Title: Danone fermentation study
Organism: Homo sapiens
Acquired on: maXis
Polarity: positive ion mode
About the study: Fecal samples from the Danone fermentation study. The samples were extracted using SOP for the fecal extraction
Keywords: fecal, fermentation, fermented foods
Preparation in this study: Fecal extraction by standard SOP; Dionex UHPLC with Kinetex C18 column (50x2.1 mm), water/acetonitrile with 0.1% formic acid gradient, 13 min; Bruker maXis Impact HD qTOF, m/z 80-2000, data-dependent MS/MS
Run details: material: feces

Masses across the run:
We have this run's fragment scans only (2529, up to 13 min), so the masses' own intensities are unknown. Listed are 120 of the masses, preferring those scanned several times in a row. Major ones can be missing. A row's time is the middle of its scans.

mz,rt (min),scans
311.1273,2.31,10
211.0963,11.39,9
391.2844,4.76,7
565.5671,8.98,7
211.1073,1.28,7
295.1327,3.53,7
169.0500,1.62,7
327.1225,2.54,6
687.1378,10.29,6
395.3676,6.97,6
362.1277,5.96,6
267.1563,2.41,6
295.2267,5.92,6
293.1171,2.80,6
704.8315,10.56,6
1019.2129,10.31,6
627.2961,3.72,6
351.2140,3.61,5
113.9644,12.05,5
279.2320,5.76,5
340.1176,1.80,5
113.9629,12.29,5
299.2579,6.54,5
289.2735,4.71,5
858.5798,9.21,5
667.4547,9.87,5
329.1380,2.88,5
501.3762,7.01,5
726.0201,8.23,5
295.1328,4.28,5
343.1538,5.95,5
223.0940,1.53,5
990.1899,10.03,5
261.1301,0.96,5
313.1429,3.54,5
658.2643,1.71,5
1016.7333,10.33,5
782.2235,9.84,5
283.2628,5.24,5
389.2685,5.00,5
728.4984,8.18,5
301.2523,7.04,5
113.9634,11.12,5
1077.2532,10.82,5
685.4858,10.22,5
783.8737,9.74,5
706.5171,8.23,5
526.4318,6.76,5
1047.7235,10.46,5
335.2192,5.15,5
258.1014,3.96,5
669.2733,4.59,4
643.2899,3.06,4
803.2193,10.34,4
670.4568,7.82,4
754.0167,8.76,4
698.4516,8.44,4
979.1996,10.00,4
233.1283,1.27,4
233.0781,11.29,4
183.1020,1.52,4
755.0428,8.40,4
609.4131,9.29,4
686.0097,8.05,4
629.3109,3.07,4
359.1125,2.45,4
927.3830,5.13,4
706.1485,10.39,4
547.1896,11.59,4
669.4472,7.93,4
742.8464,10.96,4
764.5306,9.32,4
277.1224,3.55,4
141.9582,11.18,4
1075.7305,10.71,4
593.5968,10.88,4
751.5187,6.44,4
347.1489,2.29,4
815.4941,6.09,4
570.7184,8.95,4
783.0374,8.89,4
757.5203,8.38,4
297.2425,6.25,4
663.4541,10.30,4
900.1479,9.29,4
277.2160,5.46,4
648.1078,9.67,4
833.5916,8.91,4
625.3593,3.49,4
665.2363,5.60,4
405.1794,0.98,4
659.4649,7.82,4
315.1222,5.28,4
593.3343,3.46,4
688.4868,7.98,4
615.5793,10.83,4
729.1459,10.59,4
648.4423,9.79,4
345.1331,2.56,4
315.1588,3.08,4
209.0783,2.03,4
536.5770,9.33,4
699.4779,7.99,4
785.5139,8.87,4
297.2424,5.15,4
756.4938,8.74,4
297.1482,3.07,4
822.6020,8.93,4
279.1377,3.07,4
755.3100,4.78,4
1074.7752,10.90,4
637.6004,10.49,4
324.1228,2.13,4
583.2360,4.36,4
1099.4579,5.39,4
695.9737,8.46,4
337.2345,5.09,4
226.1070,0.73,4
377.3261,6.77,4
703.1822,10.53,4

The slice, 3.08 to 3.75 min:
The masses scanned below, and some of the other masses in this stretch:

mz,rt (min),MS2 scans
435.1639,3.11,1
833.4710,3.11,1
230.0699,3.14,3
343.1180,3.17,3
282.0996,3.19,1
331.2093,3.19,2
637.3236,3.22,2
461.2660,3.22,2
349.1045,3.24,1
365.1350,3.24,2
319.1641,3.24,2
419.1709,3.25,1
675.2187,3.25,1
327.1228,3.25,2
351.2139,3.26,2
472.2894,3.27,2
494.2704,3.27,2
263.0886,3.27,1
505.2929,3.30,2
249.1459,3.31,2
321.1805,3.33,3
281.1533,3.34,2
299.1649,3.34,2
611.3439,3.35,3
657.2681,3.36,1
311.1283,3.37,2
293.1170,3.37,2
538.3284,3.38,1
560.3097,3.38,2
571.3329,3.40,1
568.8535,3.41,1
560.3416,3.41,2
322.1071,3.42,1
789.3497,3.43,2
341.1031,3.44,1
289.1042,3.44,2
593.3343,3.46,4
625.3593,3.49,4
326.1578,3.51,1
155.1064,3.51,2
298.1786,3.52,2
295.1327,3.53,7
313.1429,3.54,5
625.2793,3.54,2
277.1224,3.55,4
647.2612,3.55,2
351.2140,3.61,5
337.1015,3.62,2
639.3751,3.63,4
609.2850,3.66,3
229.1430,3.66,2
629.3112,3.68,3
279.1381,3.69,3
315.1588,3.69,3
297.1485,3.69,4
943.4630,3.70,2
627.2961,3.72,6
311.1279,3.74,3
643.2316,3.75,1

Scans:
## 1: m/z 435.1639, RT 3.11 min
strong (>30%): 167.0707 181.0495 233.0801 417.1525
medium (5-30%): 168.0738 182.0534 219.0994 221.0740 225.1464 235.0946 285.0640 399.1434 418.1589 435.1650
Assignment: C22H27O9+; most likely C22H26O9 as [M+H]+. No structure assigned. A better scan would help confirm this. (p = 0.70).
Possible structures for C22H26O9 [M+H]+ (probability):
- Ciwujiatone, COc1cc(C(=O)C2COC(c3cc(OC)c(O)c(OC)c3)C2CO)cc(OC)c1O (24%)
- something else (76%)
Peak formulas, by exact mass:
- 435.1650 C22H27O9+ precursor
- 417.1525 C22H25O8+ (loss of H2O)
- 399.1434 C22H23O7+ (loss of 2 H2O)
- 233.0801 C13H13O4+
- 181.0495 C9H9O4+
- 167.0707 C9H11O3+

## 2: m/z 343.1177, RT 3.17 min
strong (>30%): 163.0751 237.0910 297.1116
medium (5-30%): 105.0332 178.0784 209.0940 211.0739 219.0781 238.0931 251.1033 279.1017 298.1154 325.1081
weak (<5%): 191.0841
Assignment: Likely metal adduct ion. (p = 0.54)

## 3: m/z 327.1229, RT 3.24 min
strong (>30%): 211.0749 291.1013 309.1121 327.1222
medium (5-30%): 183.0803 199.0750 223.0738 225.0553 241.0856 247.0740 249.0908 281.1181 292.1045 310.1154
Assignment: Composition C19H19O5+; not identified further. (p = 1.00).
Peak formulas, by exact mass:
- 327.1222 C19H19O5+ precursor
- 309.1121 C19H17O4+ (loss of H2O)
- 291.1013 C19H15O3+ (loss of 2 H2O)
- 281.1181 C18H17O3+ (loss of CH2O2)
- 249.0908 C17H13O2+ (loss of C2H6O3)
- 247.0740 C17H11O2+
- 241.0856 C15H13O3+ (loss of C4H6O2)
- 225.0553 C14H9O3+
- 211.0749 C14H11O2+
- 199.0750 C13H11O2+
- 183.0803 C13H11O+

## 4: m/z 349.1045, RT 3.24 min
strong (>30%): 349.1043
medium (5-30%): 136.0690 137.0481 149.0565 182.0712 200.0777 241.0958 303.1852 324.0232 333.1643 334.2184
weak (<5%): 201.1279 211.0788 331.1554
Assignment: Best ion formula, uncertain: C19H18NaO5+.

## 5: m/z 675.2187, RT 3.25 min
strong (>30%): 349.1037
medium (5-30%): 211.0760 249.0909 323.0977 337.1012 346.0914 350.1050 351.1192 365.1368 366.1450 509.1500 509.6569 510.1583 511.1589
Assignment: Composition C38H36NaO10+; not identified further. Another ion of the same compound would help confirm this. (p = 0.98).
Peak formulas, by exact mass:
- 351.1192 C19H20NaO5+
- 349.1037 C19H18NaO5+
- 323.0977 C12H19O10+
- 249.0909 C17H13O2+
- 211.0760 C14H11O2+

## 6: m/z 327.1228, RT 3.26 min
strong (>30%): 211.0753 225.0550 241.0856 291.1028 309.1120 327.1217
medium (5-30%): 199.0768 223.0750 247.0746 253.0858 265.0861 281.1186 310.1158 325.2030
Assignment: Composition C19H19O5+; not identified further. (p = 1.00).
Peak formulas, by exact mass:
- 327.1217 C19H19O5+ precursor
- 309.1120 C19H17O4+ (loss of H2O)
- 291.1028 C19H15O3+ (loss of 2 H2O)
- 265.0861 C17H13O3+ (loss of C2H6O2)
- 253.0858 C16H13O3+ (loss of C3H6O2)
- 247.0746 C17H11O2+
- 241.0856 C15H13O3+ (loss of C4H6O2)
- 225.0550 C14H9O3+
- 223.0750 C15H11O2+
- 211.0753 C14H11O2+

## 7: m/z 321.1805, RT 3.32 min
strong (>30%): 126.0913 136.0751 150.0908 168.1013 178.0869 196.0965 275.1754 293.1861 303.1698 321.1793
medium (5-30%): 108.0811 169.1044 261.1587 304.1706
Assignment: C17H25N2O4+; most likely C17H24N2O4 as [M+H]+. No structure assigned. (p = 0.90).
Peak formulas, by exact mass:
- 321.1793 C17H25N2O4+ precursor
- 303.1698 C17H23N2O3+ (loss of H2O)
- 293.1861 C16H25N2O3+ (loss of CO)
- 275.1754 C16H23N2O2+ (loss of CH2O2)
- 261.1587 C15H21N2O2+ (loss of C2H4O2)
- 196.0965 C10H14NO3+
- 178.0869 C10H12NO2+
- 168.1013 C9H14NO2+
- 150.0908 C9H12NO+
- 136.0751 C8H10NO+
- 126.0913 C7H12NO+
- 108.0811 C7H10N+

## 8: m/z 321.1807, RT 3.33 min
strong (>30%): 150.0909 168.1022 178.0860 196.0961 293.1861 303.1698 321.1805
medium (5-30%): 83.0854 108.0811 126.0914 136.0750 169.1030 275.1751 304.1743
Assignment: C17H25N2O4+; most likely C17H24N2O4 as [M+H]+. No structure assigned. (p = 0.91).
Peak formulas, by exact mass:
- 321.1805 C17H25N2O4+ precursor
- 303.1698 C17H23N2O3+ (loss of H2O)
- 293.1861 C16H25N2O3+ (loss of CO)
- 275.1751 C16H23N2O2+ (loss of CH2O2)
- 196.0961 C10H14NO3+
- 178.0860 C10H12NO2+
- 168.1022 C9H14NO2+
- 150.0909 C9H12NO+
- 136.0750 C8H10NO+
- 126.0914 C7H12NO+
- 108.0811 C7H10N+
- 83.0854 C6H11+

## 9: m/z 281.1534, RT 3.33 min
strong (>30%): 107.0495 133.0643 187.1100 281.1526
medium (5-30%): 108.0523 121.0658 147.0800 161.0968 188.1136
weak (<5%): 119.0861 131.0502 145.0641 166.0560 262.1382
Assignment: Composition C19H21O2+; not identified further. (p = 0.98).
Peak formulas, by exact mass:
- 281.1526 C19H21O2+ precursor
- 161.0968 C11H13O+
- 147.0800 C10H11O+
- 145.0641 C10H9O+
- 133.0643 C9H9O+
- 119.0861 C9H11+
- 107.0495 C7H7O+

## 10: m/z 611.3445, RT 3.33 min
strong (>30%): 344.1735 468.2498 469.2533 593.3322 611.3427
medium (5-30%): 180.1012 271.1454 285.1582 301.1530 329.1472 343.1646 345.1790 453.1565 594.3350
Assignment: C33H47N4O7+; most likely C33H46N4O7 as [M+H]+. No structure assigned. (p = 0.96). Class: Tetrapyrroles and derivatives.
Possible structures for C33H46N4O7 [M+H]+ (probability):
- CCC1C(C=C2NC(Cc3[nH]c(CC4NC(=O)C(C(C)O)=C4C)c(C)c3CCC(=O)O)=C(CCC(=O)O)C2C)NC(=O)C1C (6%)
- CC=C1C(O)NC(Cc2[nH]c(C=c3[nH]c(=C(O)C4NC(=O)C(C)C4CC)c(C)c3CCC(=O)O)c(CCC(=O)O)c2C)C1C (6%)
- something else (88%)
Peak formulas, by exact mass:
- 611.3427 C33H47N4O7+ precursor
- 593.3322 C33H45N4O6+ (loss of H2O)
- 468.2498 C26H34N3O5+
- 343.1646 C19H23N2O4+
- 329.1472 C15H23NO7+•
- 301.1530 C17H21N2O3+
- 285.1582 C17H21N2O2+
- 180.1012 C10H14NO2+

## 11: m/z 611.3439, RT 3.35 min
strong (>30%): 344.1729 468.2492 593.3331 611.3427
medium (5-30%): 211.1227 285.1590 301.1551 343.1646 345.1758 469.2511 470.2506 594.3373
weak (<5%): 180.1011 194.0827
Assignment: C33H47N4O7+; most likely C33H46N4O7 as [M+H]+. No structure assigned. (p = 0.96). Class: Tetrapyrroles and derivatives.
Possible structures for C33H46N4O7 [M+H]+ (probability):
- CCC1C(C=C2NC(Cc3[nH]c(CC4NC(=O)C(C(C)O)=C4C)c(C)c3CCC(=O)O)=C(CCC(=O)O)C2C)NC(=O)C1C (6%)
- CC=C1C(O)NC(Cc2[nH]c(C=c3[nH]c(=C(O)C4NC(=O)C(C)C4CC)c(C)c3CCC(=O)O)c(CCC(=O)O)c2C)C1C (6%)
- something else (88%)
Peak formulas, by exact mass:
- 611.3427 C33H47N4O7+ precursor
- 593.3331 C33H45N4O6+ (loss of H2O)
- 468.2492 C26H34N3O5+
- 344.1729 C19H24N2O4+•
- 343.1646 C19H23N2O4+
- 301.1551 C17H21N2O3+
- 285.1590 C17H21N2O2+
- 211.1227 C14H15N2+
- 180.1011 C10H14NO2+

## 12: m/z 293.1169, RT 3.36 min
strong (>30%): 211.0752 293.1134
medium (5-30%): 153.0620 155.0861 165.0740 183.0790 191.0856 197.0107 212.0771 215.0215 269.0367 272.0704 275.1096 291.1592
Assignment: C19H17O3+; most likely C19H16O3 as [M+H]+. No structure assigned. (p = 0.78).
Possible structures for C19H16O3 [M+H]+ (probability):
- Cc1ccc(-c2ccc(C=CC(=O)c3ccc(C)o3)o2)cc1 (21%)
- 3-(3-oxocyclopentyl)-3-phenyl-1-benzofuran-2-one, O=C1CCC(C2(c3ccccc3)C(=O)Oc3ccccc32)C1 (3%)
- something else (76%)
Peak formulas, by exact mass:
- 293.1134 C19H17O3+ precursor
- 211.0752 C14H11O2+ (loss of C5H6O)
- 191.0856 C15H11+
- 155.0861 C12H11+

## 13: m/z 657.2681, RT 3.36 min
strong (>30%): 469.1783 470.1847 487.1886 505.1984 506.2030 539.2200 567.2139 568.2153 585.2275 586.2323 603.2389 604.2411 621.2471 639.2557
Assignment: Precursor loses H2O to 639.2557, 2 H2O to 621.2471. Formula: undetermined. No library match.

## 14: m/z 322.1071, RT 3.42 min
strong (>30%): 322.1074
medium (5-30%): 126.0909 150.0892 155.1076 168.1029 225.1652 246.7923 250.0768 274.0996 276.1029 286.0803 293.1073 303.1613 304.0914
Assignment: Best ion formula, uncertain: C19H16NO4+.

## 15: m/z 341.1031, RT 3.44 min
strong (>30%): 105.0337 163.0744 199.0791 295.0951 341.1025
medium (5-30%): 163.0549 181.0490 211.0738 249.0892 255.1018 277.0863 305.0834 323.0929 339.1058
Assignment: Precursor loses H2O to 323.0929, CH2O2 + H2O to 277.0863, C3H2O3 to 255.1018. Small ions: 163.0549 C13H7+. Formula: undetermined. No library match.

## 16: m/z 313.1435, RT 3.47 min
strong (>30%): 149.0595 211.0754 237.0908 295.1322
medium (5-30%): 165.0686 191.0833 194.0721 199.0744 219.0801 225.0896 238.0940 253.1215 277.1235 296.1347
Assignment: Composition C19H21O4+; not identified further. (p = 1.00).
Peak formulas, by exact mass:
- 295.1322 C19H19O3+ (loss of H2O)
- 277.1235 C19H17O2+ (loss of 2 H2O)
- 253.1215 C17H17O2+ (loss of C2H4O2)
- 237.0908 C16H13O2+ (loss of C3H8O2)
- 225.0896 C15H13O2+ (loss of C4H8O2)
- 219.0801 C16H11O+
- 211.0754 C14H11O2+
- 199.0744 C13H11O2+
- 149.0595 C9H9O2+

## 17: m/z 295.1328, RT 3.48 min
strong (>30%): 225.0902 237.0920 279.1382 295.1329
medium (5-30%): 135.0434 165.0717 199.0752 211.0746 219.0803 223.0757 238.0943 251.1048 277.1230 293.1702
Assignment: Composition C19H19O3+; not identified further. (p = 1.00).
Peak formulas, by exact mass:
- 295.1329 C19H19O3+ precursor
- 277.1230 C19H17O2+ (loss of H2O)
- 237.0920 C16H13O2+ (loss of C3H6O)
- 225.0902 C15H13O2+ (loss of C4H6O)
- 223.0757 C15H11O2+ (loss of C4H8O)
- 219.0803 C16H11O+ (loss of C3H8O2)
- 211.0746 C14H11O2+ (loss of C5H8O)
- 199.0752 C13H11O2+ (loss of C6H8O)
- 135.0434 C8H7O2+

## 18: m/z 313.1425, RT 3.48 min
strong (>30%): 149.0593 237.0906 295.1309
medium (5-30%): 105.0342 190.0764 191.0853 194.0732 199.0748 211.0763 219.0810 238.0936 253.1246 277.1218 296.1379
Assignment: Composition C19H21O4+; not identified further. (p = 1.00).
Peak formulas, by exact mass:
- 295.1309 C19H19O3+ (loss of H2O)
- 277.1218 C19H17O2+ (loss of 2 H2O)
- 237.0906 C16H13O2+ (loss of C3H8O2)
- 219.0810 C16H11O+
- 199.0748 C13H11O2+
- 194.0732 C14H10O+•
- 191.0853 C15H11+
- 149.0593 C9H9O2+
- 105.0342 C7H5O+

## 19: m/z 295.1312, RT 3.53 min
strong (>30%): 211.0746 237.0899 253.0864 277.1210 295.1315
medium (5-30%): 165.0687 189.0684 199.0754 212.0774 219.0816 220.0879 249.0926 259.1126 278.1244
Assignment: Composition C19H19O3+; not identified further. (p = 1.00).
Peak formulas, by exact mass:
- 295.1315 C19H19O3+ precursor
- 277.1210 C19H17O2+ (loss of H2O)
- 259.1126 C19H15O+ (loss of 2 H2O)
- 253.0864 C16H13O3+ (loss of C3H6)
- 237.0899 C16H13O2+ (loss of C3H6O)
- 220.0879 C16H12O+•
- 211.0746 C14H11O2+ (loss of C5H8O)
- 199.0754 C13H11O2+ (loss of C6H8O)
- 165.0687 C13H9+

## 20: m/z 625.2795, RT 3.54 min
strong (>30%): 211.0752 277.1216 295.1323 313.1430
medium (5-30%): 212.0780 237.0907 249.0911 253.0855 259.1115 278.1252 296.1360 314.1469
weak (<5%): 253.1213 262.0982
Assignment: Composition C38H41O8+; not identified further. (p = 0.99).
Peak formulas, by exact mass:
- 313.1430 C19H21O4+
- 295.1323 C19H19O3+
- 277.1216 C19H17O2+
- 259.1115 C19H15O+
- 253.1213 C17H17O2+
- 253.0855 C16H13O3+
- 249.0911 C17H13O2+
- 237.0907 C16H13O2+
- 211.0752 C14H11O2+

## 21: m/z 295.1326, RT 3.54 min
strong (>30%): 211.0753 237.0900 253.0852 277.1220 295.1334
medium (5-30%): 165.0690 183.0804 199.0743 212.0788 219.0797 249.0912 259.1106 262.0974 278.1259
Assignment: Composition C19H19O3+; not identified further. (p = 1.00).
Peak formulas, by exact mass:
- 295.1334 C19H19O3+ precursor
- 277.1220 C19H17O2+ (loss of H2O)
- 262.0974 C18H14O2+•
- 259.1106 C19H15O+ (loss of 2 H2O)
- 253.0852 C16H13O3+ (loss of C3H6)
- 249.0912 C17H13O2+ (loss of C2H6O)
- 237.0900 C16H13O2+ (loss of C3H6O)
- 219.0797 C16H11O+ (loss of C3H8O2)
- 211.0753 C14H11O2+ (loss of C5H8O)
- 199.0743 C13H11O2+ (loss of C6H8O)
- 183.0804 C13H11O+
- 165.0690 C13H9+

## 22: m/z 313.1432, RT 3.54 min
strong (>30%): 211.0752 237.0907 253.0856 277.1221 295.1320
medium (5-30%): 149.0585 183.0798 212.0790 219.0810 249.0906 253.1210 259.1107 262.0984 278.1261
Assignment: Composition C19H21O4+; not identified further. (p = 1.00).
Peak formulas, by exact mass:
- 295.1320 C19H19O3+ (loss of H2O)
- 277.1221 C19H17O2+ (loss of 2 H2O)
- 262.0984 C18H14O2+•
- 259.1107 C19H15O+ (loss of 3 H2O)
- 253.1210 C17H17O2+ (loss of C2H4O2)
- 253.0856 C16H13O3+ (loss of C3H8O)
- 249.0906 C17H13O2+
- 237.0907 C16H13O2+ (loss of C3H8O2)
- 219.0810 C16H11O+
- 211.0752 C14H11O2+
- 183.0798 C13H11O+

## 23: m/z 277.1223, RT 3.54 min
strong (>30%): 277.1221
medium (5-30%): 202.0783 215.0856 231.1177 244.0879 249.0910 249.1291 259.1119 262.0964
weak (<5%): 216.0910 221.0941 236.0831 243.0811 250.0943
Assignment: Composition C19H17O2+; not identified further. (p = 1.00).
Peak formulas, by exact mass:
- 277.1221 C19H17O2+ precursor
- 259.1119 C19H15O+ (loss of H2O)
- 249.0910 C17H13O2+ (loss of C2H4)
- 244.0879 C18H12O+•
- 243.0811 C18H11O+
- 236.0831 C16H12O2+•
- 231.1177 C18H15+ (loss of CH2O2)
- 215.0856 C17H11+ (loss of C2H6O2)
- 202.0783 C16H10+•

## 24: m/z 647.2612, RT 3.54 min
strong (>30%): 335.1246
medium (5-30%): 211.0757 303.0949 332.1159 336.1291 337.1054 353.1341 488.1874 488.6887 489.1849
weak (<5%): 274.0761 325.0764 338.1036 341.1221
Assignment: Composition C38H40NaO8+; not identified further. (p = 0.95).
Peak formulas, by exact mass:
- 489.1849 C36H25O2+
- 353.1341 C19H22NaO5+
- 335.1246 C19H20NaO4+
- 211.0757 C14H11O2+

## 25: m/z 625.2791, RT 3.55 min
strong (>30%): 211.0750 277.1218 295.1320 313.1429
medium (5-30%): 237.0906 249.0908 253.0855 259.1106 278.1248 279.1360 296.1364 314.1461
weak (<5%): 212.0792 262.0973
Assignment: Composition C38H41O8+; not identified further. (p = 0.99).
Peak formulas, by exact mass:
- 313.1429 C19H21O4+
- 295.1320 C19H19O3+
- 277.1218 C19H17O2+
- 259.1106 C19H15O+
- 253.0855 C16H13O3+
- 249.0908 C17H13O2+
- 237.0906 C16H13O2+
- 211.0750 C14H11O2+

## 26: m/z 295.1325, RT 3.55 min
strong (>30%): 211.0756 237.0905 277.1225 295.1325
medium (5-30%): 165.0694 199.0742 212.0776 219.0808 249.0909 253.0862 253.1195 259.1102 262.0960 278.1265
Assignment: Composition C19H19O3+; not identified further. (p = 1.00).
Peak formulas, by exact mass:
- 295.1325 C19H19O3+ precursor
- 277.1225 C19H17O2+ (loss of H2O)
- 259.1102 C19H15O+ (loss of 2 H2O)
- 253.0862 C16H13O3+ (loss of C3H6)
- 249.0909 C17H13O2+ (loss of C2H6O)
- 237.0905 C16H13O2+ (loss of C3H6O)
- 219.0808 C16H11O+ (loss of C3H8O2)
- 211.0756 C14H11O2+ (loss of C5H8O)
- 199.0742 C13H11O2+ (loss of C6H8O)
- 165.0694 C13H9+

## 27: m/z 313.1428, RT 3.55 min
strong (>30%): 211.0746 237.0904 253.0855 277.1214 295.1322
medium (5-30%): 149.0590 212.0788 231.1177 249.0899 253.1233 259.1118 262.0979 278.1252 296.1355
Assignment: Composition C19H21O4+; not identified further. (p = 1.00).
Peak formulas, by exact mass:
- 295.1322 C19H19O3+ (loss of H2O)
- 277.1214 C19H17O2+ (loss of 2 H2O)
- 262.0979 C18H14O2+•
- 259.1118 C19H15O+ (loss of 3 H2O)
- 253.1233 C17H17O2+ (loss of C2H4O2)
- 253.0855 C16H13O3+ (loss of C3H8O)
- 249.0899 C17H13O2+
- 237.0904 C16H13O2+ (loss of C3H8O2)
- 231.1177 C18H15+
- 211.0746 C14H11O2+
- 149.0590 C9H9O2+

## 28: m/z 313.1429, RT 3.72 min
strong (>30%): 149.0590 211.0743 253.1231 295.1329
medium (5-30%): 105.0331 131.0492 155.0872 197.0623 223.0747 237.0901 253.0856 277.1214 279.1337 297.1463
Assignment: Composition C19H21O4+; not identified further. (p = 1.00).
Peak formulas, by exact mass:
- 295.1329 C19H19O3+ (loss of H2O)
- 277.1214 C19H17O2+ (loss of 2 H2O)
- 253.1231 C17H17O2+ (loss of C2H4O2)
- 253.0856 C16H13O3+ (loss of C3H8O)
- 237.0901 C16H13O2+ (loss of C3H8O2)
- 223.0747 C15H11O2+ (loss of C4H10O2)
- 211.0743 C14H11O2+
- 149.0590 C9H9O2+
- 131.0492 C9H7O+
- 105.0331 C7H5O+

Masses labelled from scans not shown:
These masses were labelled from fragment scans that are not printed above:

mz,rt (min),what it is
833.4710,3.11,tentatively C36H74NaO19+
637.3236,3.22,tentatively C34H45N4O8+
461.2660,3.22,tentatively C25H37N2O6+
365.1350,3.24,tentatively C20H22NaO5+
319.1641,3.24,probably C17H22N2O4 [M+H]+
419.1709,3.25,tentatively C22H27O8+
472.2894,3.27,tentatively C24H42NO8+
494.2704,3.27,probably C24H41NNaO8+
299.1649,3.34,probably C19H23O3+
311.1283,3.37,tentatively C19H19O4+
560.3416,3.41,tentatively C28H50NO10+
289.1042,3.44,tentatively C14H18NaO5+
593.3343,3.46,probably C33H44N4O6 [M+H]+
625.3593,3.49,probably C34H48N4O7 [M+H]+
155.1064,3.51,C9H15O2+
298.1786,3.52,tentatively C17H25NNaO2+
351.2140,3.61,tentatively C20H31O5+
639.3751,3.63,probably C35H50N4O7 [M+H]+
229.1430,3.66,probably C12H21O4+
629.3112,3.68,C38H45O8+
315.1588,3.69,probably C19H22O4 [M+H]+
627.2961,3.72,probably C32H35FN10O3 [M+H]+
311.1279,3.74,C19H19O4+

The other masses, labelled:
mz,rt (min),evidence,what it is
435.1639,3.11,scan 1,probably C22H26O9 [M+H]+
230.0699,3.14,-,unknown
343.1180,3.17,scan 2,probably a metal adduct ion
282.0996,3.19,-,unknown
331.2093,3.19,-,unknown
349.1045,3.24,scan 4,tentatively C19H18NaO5+
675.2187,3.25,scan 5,probably C38H36NaO10+
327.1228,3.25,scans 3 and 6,C19H19O5+
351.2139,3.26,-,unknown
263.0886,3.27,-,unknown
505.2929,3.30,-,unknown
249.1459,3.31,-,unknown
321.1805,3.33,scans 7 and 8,probably C17H24N2O4 [M+H]+
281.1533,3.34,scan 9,C19H21O2+
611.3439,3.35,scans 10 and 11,probably C33H46N4O7 [M+H]+
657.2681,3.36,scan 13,unknown
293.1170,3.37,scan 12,probably C19H16O3 [M+H]+
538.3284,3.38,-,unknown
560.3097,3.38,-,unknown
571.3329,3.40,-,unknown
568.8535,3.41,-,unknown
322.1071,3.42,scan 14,tentatively C19H16NO4+
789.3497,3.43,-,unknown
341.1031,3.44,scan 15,unknown
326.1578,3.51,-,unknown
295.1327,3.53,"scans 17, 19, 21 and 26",C19H19O3+
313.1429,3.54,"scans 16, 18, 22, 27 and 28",C19H21O4+
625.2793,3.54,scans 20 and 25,C38H41O8+
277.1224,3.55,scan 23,C19H17O2+
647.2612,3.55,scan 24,C38H40NaO8+
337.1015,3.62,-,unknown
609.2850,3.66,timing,probably [M+H-H2O]+ of the molecule that gives 627.2961 (C32H35FN10O3)
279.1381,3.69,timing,probably [M+H-2H2O]+ of the molecule that gives 315.1588 (C19H22O4)
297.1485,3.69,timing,probably [M+H-H2O]+ of the molecule that gives 315.1588 (C19H22O4)
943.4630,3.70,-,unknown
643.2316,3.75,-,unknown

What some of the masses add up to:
- At 3.69 min, 3 masses probably come from one molecule, C19H22O4: 315.1588 [M+H]+, 297.1485 [M+H-H2O]+ and 279.1381 [M+H-2H2O]+.
- At 3.72 min, 2 masses probably come from one molecule, C32H35FN10O3: 627.2961 [M+H]+ and 609.2850 [M+H-H2O]+.